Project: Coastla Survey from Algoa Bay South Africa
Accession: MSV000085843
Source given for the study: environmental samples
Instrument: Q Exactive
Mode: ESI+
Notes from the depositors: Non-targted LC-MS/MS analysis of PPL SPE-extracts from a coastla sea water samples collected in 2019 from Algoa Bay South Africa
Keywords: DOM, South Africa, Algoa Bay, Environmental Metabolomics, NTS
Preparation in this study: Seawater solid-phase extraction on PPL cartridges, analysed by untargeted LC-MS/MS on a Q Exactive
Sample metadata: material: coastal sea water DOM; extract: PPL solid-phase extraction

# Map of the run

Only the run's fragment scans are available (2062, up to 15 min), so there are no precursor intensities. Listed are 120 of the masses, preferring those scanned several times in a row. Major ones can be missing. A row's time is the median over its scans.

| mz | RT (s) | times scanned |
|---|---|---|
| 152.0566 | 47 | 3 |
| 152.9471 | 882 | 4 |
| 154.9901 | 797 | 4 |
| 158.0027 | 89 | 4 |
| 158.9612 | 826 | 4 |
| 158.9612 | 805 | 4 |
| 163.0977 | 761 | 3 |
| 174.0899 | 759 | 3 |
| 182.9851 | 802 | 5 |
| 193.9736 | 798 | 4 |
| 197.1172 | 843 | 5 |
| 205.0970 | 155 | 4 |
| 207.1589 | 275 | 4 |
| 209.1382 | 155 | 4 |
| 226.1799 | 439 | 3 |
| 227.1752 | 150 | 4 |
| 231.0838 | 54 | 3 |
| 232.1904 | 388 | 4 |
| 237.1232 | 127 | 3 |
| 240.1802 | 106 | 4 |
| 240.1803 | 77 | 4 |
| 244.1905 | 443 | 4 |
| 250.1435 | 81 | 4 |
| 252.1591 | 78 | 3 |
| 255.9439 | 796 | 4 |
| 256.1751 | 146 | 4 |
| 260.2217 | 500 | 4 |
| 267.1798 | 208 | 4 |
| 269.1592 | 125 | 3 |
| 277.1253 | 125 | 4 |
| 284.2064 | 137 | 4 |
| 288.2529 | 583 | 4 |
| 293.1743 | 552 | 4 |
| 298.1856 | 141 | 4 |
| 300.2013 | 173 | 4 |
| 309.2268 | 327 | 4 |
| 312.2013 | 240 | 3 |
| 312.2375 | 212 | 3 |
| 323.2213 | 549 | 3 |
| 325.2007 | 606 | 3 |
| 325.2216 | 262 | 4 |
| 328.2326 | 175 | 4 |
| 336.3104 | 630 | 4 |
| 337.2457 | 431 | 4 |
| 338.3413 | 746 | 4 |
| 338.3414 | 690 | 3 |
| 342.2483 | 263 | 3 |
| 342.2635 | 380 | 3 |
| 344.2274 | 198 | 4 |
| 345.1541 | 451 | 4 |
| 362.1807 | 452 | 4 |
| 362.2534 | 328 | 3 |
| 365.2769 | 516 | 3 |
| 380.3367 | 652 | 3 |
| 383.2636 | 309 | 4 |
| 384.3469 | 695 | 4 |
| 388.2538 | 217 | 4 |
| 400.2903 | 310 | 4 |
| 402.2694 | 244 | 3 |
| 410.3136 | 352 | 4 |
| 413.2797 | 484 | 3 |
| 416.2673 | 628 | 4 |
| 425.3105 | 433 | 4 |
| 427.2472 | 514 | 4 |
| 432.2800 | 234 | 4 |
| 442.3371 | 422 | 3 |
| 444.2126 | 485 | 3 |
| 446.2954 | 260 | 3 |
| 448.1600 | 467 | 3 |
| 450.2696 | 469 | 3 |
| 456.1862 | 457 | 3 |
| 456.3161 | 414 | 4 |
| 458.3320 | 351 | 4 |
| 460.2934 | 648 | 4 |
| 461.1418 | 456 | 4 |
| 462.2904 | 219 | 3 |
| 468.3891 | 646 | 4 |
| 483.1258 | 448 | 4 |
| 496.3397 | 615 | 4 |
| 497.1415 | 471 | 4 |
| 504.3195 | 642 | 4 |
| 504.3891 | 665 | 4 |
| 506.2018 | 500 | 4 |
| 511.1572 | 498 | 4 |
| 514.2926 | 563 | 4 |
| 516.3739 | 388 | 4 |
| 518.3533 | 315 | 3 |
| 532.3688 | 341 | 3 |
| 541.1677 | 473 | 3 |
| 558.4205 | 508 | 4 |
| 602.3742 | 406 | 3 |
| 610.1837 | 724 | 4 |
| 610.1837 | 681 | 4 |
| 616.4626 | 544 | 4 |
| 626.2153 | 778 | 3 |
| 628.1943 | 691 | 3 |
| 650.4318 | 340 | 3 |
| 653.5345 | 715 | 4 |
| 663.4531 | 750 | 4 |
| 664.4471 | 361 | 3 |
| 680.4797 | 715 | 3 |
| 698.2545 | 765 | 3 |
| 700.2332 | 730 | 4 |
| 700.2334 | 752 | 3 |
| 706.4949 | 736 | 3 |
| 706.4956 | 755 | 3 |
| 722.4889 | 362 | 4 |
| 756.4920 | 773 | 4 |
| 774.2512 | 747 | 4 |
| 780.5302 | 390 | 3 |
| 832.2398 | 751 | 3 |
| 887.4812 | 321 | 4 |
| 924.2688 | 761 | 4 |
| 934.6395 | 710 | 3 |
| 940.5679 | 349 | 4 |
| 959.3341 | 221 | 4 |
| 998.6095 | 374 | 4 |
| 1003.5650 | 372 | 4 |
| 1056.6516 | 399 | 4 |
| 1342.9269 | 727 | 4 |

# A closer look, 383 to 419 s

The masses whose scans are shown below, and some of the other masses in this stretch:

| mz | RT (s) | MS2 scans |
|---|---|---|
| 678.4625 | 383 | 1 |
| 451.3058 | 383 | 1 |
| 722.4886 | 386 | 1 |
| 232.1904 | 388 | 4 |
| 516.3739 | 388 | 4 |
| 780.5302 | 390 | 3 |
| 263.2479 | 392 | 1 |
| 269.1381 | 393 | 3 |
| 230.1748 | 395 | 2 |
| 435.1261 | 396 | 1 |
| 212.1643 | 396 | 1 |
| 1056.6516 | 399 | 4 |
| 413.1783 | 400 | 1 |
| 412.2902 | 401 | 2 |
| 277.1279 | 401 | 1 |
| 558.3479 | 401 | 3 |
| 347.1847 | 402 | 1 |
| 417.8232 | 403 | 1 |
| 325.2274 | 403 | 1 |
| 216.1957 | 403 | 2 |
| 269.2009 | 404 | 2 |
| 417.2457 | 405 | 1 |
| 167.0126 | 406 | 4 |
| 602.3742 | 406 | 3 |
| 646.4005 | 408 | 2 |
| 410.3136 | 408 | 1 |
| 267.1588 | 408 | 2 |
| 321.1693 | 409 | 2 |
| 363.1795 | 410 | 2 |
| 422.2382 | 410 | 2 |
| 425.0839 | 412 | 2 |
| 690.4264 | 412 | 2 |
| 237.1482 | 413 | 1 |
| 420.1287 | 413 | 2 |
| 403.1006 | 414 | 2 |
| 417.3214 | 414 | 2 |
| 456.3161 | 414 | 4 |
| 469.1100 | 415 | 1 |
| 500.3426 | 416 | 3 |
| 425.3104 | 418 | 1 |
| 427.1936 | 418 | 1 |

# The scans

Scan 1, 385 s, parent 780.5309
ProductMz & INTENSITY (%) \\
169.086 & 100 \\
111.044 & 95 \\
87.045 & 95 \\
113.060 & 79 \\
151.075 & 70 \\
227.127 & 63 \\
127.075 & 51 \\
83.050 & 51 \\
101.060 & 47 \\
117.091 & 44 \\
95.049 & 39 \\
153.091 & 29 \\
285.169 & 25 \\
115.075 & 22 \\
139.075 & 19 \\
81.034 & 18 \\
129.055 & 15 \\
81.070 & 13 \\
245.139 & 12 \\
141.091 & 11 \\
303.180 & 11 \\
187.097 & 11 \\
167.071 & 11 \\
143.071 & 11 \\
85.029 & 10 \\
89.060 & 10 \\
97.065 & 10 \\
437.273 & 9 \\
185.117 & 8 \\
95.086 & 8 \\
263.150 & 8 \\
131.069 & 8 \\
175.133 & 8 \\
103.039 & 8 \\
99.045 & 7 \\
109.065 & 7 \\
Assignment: Fragments with one fitting formula: 143.071 C7H11O3+, 141.091 C8H13O2+, 129.055 C6H9O3+, 127.075 C7H11O2+, 117.091 C6H13O2+, 115.075 C6H11O2+, 113.060 C6H9O2+, 111.044 C6H7O2+, 109.065 C7H9O+, 103.039 C4H7O3+, 101.060 C5H9O2+, 99.045 C5H7O2+, 97.065 C6H9O+, 95.086 C7H11+, 95.049 C6H7O+, 89.060 C4H9O2+, 87.045 C4H7O2+, 85.029 C4H5O2+, 83.050 C5H7O+, 81.070 C6H9+, 81.034 C5H5O+.

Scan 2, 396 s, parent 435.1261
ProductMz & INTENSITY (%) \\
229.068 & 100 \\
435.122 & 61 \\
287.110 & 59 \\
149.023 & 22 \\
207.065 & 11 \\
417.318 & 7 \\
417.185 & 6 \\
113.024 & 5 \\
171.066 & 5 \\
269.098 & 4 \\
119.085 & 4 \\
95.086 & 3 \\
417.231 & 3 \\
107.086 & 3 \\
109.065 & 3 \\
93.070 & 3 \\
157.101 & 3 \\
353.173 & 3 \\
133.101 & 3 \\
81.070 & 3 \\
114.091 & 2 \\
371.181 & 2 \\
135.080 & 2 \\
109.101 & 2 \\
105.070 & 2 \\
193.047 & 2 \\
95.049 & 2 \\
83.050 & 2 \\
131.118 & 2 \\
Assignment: Fragments with one fitting formula: 149.023 C8H5O3+. Commonly read as 149.023 (phthalate), though other structures fit. Tentative formulas, best first: C25H23O5S+ 0.18.

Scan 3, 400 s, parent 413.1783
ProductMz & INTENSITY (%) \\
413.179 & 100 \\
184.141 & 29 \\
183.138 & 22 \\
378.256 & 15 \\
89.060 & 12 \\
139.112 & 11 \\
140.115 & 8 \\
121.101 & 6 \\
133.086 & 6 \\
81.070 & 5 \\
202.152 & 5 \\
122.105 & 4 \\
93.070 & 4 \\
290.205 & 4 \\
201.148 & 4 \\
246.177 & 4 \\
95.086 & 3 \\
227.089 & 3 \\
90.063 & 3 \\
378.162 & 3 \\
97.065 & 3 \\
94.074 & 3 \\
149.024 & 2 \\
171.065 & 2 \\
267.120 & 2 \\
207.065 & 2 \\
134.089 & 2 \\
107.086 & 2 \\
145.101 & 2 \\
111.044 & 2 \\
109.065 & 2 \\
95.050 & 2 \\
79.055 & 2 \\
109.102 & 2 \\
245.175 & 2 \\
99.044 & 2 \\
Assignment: Best ion formula, uncertain: C18H30NaO9+. Another ion of the same compound would help confirm this.

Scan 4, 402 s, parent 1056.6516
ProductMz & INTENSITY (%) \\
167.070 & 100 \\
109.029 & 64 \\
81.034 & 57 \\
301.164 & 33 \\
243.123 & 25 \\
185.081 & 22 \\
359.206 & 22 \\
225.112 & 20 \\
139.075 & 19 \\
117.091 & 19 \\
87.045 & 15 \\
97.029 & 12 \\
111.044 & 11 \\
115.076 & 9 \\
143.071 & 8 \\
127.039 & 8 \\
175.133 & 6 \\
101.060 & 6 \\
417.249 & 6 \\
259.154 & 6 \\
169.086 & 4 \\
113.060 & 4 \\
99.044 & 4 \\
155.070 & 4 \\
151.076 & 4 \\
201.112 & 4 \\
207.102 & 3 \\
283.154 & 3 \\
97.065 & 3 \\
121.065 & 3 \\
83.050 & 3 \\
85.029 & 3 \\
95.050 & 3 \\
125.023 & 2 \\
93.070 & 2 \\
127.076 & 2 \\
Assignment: Fragments with one fitting formula: 143.071 C7H11O3+, 127.039 C6H7O3+, 117.091 C6H13O2+, 115.076 C6H11O2+, 111.044 C6H7O2+, 109.029 C6H5O2+, 101.060 C5H9O2+, 97.029 C5H5O2+, 87.045 C4H7O2+, 81.034 C5H5O+.

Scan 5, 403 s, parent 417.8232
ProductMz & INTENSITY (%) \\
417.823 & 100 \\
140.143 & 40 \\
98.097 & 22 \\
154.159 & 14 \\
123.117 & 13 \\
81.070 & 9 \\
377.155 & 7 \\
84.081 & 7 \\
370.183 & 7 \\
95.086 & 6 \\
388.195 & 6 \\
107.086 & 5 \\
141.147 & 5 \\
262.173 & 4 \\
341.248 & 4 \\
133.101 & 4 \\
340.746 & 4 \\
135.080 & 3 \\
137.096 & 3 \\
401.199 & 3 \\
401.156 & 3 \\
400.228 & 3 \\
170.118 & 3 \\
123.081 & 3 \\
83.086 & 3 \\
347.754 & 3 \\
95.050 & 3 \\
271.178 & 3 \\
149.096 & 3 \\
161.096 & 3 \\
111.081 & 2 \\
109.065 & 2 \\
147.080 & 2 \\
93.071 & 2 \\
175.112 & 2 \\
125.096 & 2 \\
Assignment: Fragments with one fitting formula: 170.118 C9H16NO2+, 149.096 C10H13O+, 147.080 C10H11O+, 140.143 C9H18N+, 137.096 C9H13O+, 135.080 C9H11O+, 133.101 C10H13+, 125.096 C8H13O+, 123.117 C9H15+, 123.081 C8H11O+, 111.081 C7H11O+, 109.065 C7H9O+, 107.086 C8H11+, 98.097 C6H12N+, 95.086 C7H11+, 95.050 C6H7O+, 93.071 C7H9+, 84.081 C5H10N+, 83.086 C6H11+, 81.070 C6H9+. Commonly read as 84.081 (lysine or pipecolate immonium), though other structures fit.

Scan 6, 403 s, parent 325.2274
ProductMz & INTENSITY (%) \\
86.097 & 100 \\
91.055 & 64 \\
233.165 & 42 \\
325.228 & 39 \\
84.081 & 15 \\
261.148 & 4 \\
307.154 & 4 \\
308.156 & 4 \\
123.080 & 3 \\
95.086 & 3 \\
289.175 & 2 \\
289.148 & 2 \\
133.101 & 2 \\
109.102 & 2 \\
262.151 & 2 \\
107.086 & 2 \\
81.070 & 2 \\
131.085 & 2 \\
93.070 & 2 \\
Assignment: [M]+ of C21H29N2O, probably Denatonium, CC[N+](CC)(CC(=O)Nc1c(C)cccc1C)Cc1ccccc1. Confidence 0.88. Class: Carboxylic acids and derivatives.
Structure candidates for C21H29N2O [M]+, most likely first:
Denatonium, CC[N+](CC)(CC(=O)Nc1c(C)cccc1C)Cc1ccccc1 (88%)
none of these (12%)
Assigned peaks:
m/z 84.081 C5H10N+
m/z 86.097 C5H12N+
m/z 91.055 C7H7+ benzyl/tropylium
m/z 233.165 C14H21N2O+ (C7H8 lost)
m/z 325.228 C21H29N2O+ precursor

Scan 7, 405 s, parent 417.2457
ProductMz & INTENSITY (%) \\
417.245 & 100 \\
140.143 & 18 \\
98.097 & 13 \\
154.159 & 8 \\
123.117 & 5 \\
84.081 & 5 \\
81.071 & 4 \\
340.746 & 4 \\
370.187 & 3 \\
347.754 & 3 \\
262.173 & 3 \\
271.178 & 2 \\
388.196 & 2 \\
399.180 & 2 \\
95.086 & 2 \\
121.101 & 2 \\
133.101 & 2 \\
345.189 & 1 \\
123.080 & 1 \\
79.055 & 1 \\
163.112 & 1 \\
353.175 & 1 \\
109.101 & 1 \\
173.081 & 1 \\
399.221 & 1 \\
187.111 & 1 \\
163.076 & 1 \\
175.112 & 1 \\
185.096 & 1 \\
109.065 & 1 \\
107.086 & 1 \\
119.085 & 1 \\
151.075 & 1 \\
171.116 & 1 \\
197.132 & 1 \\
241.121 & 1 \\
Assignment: Fragments with one fitting formula: 163.112 C11H15O+, 154.159 C10H20N+, 140.143 C9H18N+, 133.101 C10H13+, 123.117 C9H15+, 123.080 C8H11O+, 121.101 C9H13+, 119.085 C9H11+, 109.101 C8H13+, 109.065 C7H9O+, 107.086 C8H11+, 98.097 C6H12N+, 95.086 C7H11+, 84.081 C5H10N+, 81.071 C6H9+, 79.055 C6H7+. Commonly read as 84.081 (lysine or pipecolate immonium), though other structures fit.

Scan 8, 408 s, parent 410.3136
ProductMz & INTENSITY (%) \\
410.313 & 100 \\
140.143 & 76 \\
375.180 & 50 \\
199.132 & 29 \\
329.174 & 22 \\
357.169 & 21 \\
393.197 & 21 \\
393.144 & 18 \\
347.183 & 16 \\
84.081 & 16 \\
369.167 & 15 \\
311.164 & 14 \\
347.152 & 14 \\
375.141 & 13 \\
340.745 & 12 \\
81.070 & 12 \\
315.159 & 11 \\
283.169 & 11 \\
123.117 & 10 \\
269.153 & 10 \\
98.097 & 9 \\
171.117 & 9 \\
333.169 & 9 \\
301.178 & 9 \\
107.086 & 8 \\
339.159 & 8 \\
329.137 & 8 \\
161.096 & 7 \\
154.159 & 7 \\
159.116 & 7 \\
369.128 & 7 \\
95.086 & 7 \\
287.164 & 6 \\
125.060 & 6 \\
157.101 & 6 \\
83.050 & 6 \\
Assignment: Fragments with one fitting formula: 171.117 C13H15+, 157.101 C12H13+, 154.159 C10H20N+, 140.143 C9H18N+, 125.060 C7H9O2+, 123.117 C9H15+, 107.086 C8H11+, 98.097 C6H12N+, 95.086 C7H11+, 84.081 C5H10N+, 83.050 C5H7O+, 81.070 C6H9+. Commonly read as 84.081 (lysine or pipecolate immonium), though other structures fit.

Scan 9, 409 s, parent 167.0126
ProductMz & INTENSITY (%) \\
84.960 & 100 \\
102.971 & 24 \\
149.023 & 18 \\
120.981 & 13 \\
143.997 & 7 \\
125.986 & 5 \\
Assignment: Reads as calcium adduct ion (CaC5H7N2O2+). A better scan would help confirm this. Confidence 0.87.

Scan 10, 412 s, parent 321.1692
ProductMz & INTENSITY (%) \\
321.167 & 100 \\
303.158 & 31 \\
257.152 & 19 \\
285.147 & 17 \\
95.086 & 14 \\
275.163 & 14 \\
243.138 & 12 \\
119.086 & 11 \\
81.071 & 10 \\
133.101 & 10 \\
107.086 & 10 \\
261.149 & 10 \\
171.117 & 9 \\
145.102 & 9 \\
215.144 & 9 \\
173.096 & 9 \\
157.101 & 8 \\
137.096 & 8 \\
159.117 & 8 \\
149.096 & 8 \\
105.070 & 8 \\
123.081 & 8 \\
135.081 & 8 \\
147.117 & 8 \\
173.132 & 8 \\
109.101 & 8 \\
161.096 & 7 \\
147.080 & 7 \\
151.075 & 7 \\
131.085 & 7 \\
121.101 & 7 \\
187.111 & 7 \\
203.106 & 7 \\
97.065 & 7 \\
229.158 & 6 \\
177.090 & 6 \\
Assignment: Losses from the precursor: C2H4O2 to 261.149, C6H10O5 to 159.117. Fragments with one fitting formula: 171.117 C13H15+, 159.117 C12H15+, 149.096 C10H13O+, 147.117 C11H15+, 145.102 C11H13+, 137.096 C9H13O+, 135.081 C9H11O+, 133.101 C10H13+, 123.081 C8H11O+, 119.086 C9H11+, 109.101 C8H13+, 107.086 C8H11+, 105.070 C8H9+, 97.065 C6H9O+, 95.086 C7H11+, 81.071 C6H9+.

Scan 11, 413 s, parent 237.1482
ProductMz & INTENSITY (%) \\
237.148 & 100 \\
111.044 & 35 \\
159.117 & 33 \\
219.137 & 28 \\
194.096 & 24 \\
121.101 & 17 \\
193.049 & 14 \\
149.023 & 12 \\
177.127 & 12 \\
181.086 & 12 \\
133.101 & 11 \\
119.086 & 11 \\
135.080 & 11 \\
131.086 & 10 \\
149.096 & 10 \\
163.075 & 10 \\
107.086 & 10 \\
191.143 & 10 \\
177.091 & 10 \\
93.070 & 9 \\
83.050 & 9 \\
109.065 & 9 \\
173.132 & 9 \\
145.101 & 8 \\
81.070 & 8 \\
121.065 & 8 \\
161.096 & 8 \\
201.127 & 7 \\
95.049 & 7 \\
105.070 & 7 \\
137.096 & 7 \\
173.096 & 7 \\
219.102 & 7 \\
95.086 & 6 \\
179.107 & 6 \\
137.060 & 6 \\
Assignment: Ion C14H21O3+, likely [M+H]+ of C14H20O3; structure open. Confidence 0.85.
Assigned peaks:
m/z 81.070 C6H9+
m/z 83.050 C5H7O+
m/z 93.070 C7H9+
m/z 95.049 C6H7O+
m/z 95.086 C7H11+
m/z 105.070 C8H9+
m/z 107.086 C8H11+
m/z 109.065 C7H9O+
m/z 111.044 C6H7O2+
m/z 119.086 C9H11+
m/z 121.065 C8H9O+
m/z 121.101 C9H13+
m/z 131.086 C10H11+
m/z 133.101 C10H13+
m/z 135.080 C9H11O+
m/z 137.060 C8H9O2+
m/z 137.096 C9H13O+
m/z 145.101 C11H13+ (C3H8O3 lost)
m/z 149.096 C10H13O+ (C4H8O2 lost)
m/z 159.117 C12H15+ (C2H6O3 lost)
m/z 161.096 C11H13O+ (C3H8O2 lost)
m/z 163.075 C10H11O2+ (C4H10O lost)
m/z 173.096 C12H13O+
m/z 173.132 C13H17+ (CH2O2 + H2O lost)
m/z 177.091 C11H13O2+ (C3H8O lost)
m/z 177.127 C12H17O+ (C2H4O2 lost)
m/z 179.107 C11H15O2+ (C3H6O lost)
m/z 181.086 C10H13O3+ (C4H8 lost)
m/z 191.143 C13H19O+ (CH2O2 lost)
m/z 237.148 C14H21O3+ precursor

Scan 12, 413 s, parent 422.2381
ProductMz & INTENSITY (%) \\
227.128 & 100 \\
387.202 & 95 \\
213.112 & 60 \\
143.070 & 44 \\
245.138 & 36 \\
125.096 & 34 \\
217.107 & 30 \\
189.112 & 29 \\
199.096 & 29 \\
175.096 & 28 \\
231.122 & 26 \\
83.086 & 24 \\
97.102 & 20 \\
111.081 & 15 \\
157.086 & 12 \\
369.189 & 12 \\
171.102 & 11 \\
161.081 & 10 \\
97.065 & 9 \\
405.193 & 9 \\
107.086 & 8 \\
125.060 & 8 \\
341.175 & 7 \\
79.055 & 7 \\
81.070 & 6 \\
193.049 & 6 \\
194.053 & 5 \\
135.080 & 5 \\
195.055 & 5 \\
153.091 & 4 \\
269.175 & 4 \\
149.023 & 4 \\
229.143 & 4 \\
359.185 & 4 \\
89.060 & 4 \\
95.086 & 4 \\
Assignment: Best ion formula, uncertain: C19H36NO9+.
Assigned peaks:
m/z 79.055 C6H7+
m/z 81.070 C6H9+
m/z 83.086 C6H11+
m/z 89.060 C4H9O2+
m/z 97.065 C6H9O+
m/z 97.102 C7H13+
m/z 107.086 C8H11+
m/z 111.081 C7H11O+
m/z 125.060 C7H9O2+
m/z 125.096 C8H13O+
m/z 135.080 C9H11O+
m/z 143.070 C7H11O3+
m/z 149.023 C8H5O3+
m/z 153.091 C9H13O2+
m/z 157.086 C8H13O3+
m/z 161.081 C7H13O4+
m/z 171.102 C9H15O3+
m/z 175.096 C8H15O4+
m/z 189.112 C9H17O4+
m/z 193.049 C10H9O4+
m/z 199.096 C10H15O4+
m/z 213.112 C11H17O4+
m/z 217.107 C10H17O5+
m/z 227.128 C12H19O4+
m/z 229.143 C12H21O4+
m/z 231.122 C11H19O5+
m/z 245.138 C12H21O5+
m/z 269.175 C15H25O4+
m/z 387.202 C19H31O8+ (H2O + NH3 lost)

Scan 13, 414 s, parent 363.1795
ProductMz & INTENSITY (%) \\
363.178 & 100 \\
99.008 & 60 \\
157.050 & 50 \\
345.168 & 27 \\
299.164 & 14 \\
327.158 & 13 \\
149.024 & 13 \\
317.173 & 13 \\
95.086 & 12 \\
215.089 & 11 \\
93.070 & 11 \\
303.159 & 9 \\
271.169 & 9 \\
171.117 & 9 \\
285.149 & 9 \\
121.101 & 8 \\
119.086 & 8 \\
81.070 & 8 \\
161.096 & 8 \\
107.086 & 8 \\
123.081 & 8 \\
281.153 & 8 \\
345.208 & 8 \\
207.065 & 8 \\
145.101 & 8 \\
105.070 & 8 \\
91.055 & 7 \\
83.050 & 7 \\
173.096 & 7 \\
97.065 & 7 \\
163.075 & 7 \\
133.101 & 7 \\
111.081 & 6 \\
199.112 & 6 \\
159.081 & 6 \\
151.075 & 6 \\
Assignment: Losses from the precursor: 2 H2O to 327.158, C2H4O2 to 303.159, CH2O2 + H2O to 299.164. Fragments with one fitting formula: 171.117 C13H15+, 161.096 C11H13O+, 133.101 C10H13+, 123.081 C8H11O+, 121.101 C9H13+, 119.086 C9H11+, 111.081 C7H11O+, 107.086 C8H11+, 105.070 C8H9+, 99.008 C4H3O3+, 97.065 C6H9O+, 95.086 C7H11+, 93.070 C7H9+, 91.055 C7H7+, 83.050 C5H7O+, 81.070 C6H9+.

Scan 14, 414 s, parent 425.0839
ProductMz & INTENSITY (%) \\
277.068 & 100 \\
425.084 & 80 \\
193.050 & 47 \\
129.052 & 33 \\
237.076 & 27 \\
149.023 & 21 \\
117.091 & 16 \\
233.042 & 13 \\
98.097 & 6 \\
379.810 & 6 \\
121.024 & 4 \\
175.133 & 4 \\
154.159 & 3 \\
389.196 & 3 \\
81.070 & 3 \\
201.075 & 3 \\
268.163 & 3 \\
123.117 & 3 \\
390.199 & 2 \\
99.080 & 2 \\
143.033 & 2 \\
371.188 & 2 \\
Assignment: [M+Na]+ of C20H18O9; a weak lead is O=C(O)c1ccccc1C(=O)OCCOCCOC(=O)c1ccccc1C(=O)O or something close to it. Confidence 0.51. Class: Carboxylic acids and derivatives.
Structure candidates for C20H18O9 [M+Na]+, most likely first:
O=C(O)c1ccccc1C(=O)OCCOCCOC(=O)c1ccccc1C(=O)O (26%)
O=C(O)c1ccc(C(=O)OCCOC(=O)c2ccc(C(=O)OCCO)cc2)cc1 (6%)
none of these (68%)
Assigned peaks:
m/z 129.052 C4H10NaO3+
m/z 149.023 C8H5O3+
m/z 193.050 C10H9O4+
m/z 233.042 C10H10NaO5+
m/z 237.076 C12H13O5+
m/z 277.068 C12H14NaO6+
m/z 425.084 C20H18NaO9+ precursor

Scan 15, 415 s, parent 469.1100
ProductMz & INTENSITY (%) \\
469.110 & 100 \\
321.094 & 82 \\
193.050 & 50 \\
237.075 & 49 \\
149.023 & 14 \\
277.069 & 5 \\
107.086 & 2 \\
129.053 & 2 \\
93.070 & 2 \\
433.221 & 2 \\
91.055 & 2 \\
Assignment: [M+Na]+ of C22H22O10; a weak lead is O=C(O)c1ccccc1C(=O)OCCOCCOCCOC(=O)c1ccccc1C(=O)O or something close to it. Confidence 0.51. Class: Carboxylic acids and derivatives.
Assigned peaks:
m/z 149.023 C8H5O3+
m/z 193.050 C10H9O4+
m/z 237.075 C12H13O5+
m/z 277.069 C12H14NaO6+
m/z 321.094 C14H18NaO7+
m/z 469.110 C22H22NaO10+ precursor

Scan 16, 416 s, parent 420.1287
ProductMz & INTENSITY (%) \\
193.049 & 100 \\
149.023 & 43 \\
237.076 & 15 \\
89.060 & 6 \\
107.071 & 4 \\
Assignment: Comes out with scan 14, and together they fit one molecule, C20H18O9, as [M+Na]+ there and [M+NH4]+ here. [M+NH4]+ of C20H18O9; a weak lead is O=C(O)c1ccccc1C(=O)OCCOCCOC(=O)c1ccccc1C(=O)O or something close to it. Confidence 0.52.
Structure candidates for C20H18O9 [M+NH4]+, most likely first:
O=C(O)c1ccccc1C(=O)OCCOCCOC(=O)c1ccccc1C(=O)O (21%)
O=C(O)c1ccc(C(=O)OCCOC(=O)c2ccc(C(=O)OCCO)cc2)cc1 (18%)
O=C(O)c1ccccc1C(=O)OC(=O)c1ccccc1C(=O)OCCOCCO (7%)
none of these (54%)
Assigned peaks:
m/z 89.060 C4H9O2+
m/z 149.023 C8H5O3+
m/z 193.049 C10H9O4+
m/z 237.076 C12H13O5+

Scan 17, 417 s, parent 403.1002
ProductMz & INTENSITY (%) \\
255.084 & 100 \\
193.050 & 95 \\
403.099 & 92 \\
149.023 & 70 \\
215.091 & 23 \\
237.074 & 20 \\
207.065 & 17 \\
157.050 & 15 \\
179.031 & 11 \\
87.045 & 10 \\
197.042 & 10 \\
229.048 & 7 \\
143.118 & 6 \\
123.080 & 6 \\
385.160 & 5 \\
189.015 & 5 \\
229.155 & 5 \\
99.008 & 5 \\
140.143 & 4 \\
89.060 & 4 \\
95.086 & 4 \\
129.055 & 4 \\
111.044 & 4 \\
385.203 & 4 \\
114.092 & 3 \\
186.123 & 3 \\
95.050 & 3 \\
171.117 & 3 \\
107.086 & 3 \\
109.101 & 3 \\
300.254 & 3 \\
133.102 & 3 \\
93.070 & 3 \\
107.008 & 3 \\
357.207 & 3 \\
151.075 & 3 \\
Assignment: Elutes with scan 14, and the two masses fit one molecule, C20H18O9, as [M+Na]+ there and [M+H]+ here. Going by this scan only: Fragments with one fitting formula: 149.023 C8H5O3+, 123.080 C8H11O+, 87.045 C4H7O2+. Commonly read as 149.023 (phthalate), though other structures fit. Tentative formulas, best first: C18H20NaO9+ 0.20.

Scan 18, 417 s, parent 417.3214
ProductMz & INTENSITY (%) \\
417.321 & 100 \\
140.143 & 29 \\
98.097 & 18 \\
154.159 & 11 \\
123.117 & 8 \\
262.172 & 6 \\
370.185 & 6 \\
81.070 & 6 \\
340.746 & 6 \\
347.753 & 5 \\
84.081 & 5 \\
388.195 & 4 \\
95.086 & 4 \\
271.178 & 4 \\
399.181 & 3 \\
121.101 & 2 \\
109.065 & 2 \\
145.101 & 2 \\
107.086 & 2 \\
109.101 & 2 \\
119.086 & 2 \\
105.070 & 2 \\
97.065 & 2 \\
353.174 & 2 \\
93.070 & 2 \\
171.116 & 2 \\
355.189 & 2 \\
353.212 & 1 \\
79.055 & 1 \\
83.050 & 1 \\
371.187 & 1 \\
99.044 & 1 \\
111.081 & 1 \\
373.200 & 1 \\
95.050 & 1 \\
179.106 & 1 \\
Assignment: Fragments with one fitting formula: 154.159 C10H20N+, 145.101 C11H13+, 140.143 C9H18N+, 123.117 C9H15+, 119.086 C9H11+, 109.101 C8H13+, 109.065 C7H9O+, 107.086 C8H11+, 105.070 C8H9+, 98.097 C6H12N+, 97.065 C6H9O+, 95.086 C7H11+, 93.070 C7H9+, 84.081 C5H10N+, 81.070 C6H9+. Commonly read as 84.081 (lysine or pipecolate immonium), though other structures fit.

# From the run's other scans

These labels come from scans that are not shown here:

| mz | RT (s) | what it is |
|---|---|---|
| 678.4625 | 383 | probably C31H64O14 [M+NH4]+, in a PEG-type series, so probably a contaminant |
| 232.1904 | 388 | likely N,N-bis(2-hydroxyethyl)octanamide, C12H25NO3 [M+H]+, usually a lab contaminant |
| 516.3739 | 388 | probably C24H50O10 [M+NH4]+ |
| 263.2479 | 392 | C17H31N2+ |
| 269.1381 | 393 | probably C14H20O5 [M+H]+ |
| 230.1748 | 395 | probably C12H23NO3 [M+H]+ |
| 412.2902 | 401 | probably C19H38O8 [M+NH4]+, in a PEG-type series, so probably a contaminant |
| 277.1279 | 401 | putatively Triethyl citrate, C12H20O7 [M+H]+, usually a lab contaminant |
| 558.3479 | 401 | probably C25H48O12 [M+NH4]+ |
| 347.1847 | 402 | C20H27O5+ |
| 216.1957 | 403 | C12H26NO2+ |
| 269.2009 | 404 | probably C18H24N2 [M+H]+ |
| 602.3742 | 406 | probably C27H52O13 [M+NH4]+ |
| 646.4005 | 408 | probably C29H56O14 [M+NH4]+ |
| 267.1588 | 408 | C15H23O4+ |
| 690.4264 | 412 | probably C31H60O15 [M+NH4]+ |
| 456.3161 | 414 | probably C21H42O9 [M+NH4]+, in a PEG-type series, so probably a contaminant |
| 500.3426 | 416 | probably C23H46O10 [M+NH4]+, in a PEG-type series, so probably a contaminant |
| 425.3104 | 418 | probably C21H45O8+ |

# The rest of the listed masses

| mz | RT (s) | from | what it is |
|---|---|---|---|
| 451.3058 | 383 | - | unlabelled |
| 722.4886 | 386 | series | likely a PEG-type polymer or detergent, in a series 44.026 Da apart in neutral mass |
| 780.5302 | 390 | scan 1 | unlabelled |
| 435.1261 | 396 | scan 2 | unlabelled |
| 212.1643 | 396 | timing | probably [M+H-H2O]+ of the molecule that gives 230.1748 (C12H23NO3) |
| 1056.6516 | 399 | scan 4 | unlabelled |
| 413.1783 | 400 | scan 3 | tentatively C18H30NaO9+ |
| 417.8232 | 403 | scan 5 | unlabelled |
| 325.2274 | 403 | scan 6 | likely Denatonium, C21H29N2O [M]+, usually a lab contaminant |
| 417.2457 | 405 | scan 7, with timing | probably [M+Na]+ of the molecule that gives 412.2902 (C19H38O8), in a PEG-type series, so probably a contaminant |
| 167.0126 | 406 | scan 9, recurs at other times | probably a calcium adduct ion (perhaps background, or a peak's tail) |
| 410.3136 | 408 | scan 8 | unlabelled |
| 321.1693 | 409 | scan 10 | unlabelled |
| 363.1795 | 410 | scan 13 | unlabelled |
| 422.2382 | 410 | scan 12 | tentatively C19H36NO9+ |
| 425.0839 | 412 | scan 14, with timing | probably [M+Na]+ of the molecule that gives 420.1287 (C20H18O9), usually a lab contaminant |
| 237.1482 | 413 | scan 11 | probably C14H20O3 [M+H]+ |
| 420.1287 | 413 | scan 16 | tentatively O=C(O)c1ccccc1C(=O)OCCOCCOC(=O)c1ccccc1C(=O)O or an isomer, C20H18O9 [M+NH4]+, usually a lab contaminant |
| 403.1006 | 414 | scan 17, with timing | probably [M+H]+ of the molecule that gives 420.1287 (C20H18O9), usually a lab contaminant |
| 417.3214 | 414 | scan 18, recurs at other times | unlabelled (perhaps background, or a peak's tail) |
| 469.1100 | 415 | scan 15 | tentatively O=C(O)c1ccccc1C(=O)OCCOCCOCCOC(=O)c1ccccc1C(=O)O or an isomer, C22H22O10 [M+Na]+, usually a lab contaminant |
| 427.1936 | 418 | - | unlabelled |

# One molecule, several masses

- At 395 s, 2 masses probably come from one molecule, C12H23NO3: 230.1748 [M+H]+ and 212.1643 [M+H-H2O]+.
- At 401 s, 2 masses probably come from one molecule, C19H38O8, in a PEG-type series, so probably a contaminant: 412.2902 [M+NH4]+ and 417.2457 [M+Na]+.
- At 413 s, 3 masses probably come from one molecule, tentatively O=C(O)c1ccccc1C(=O)OCCOCCOC(=O)c1ccccc1C(=O)O or an isomer (C20H18O9), usually a lab contaminant: 420.1287 [M+NH4]+, 403.1006 [M+H]+ and 425.0839 [M+Na]+.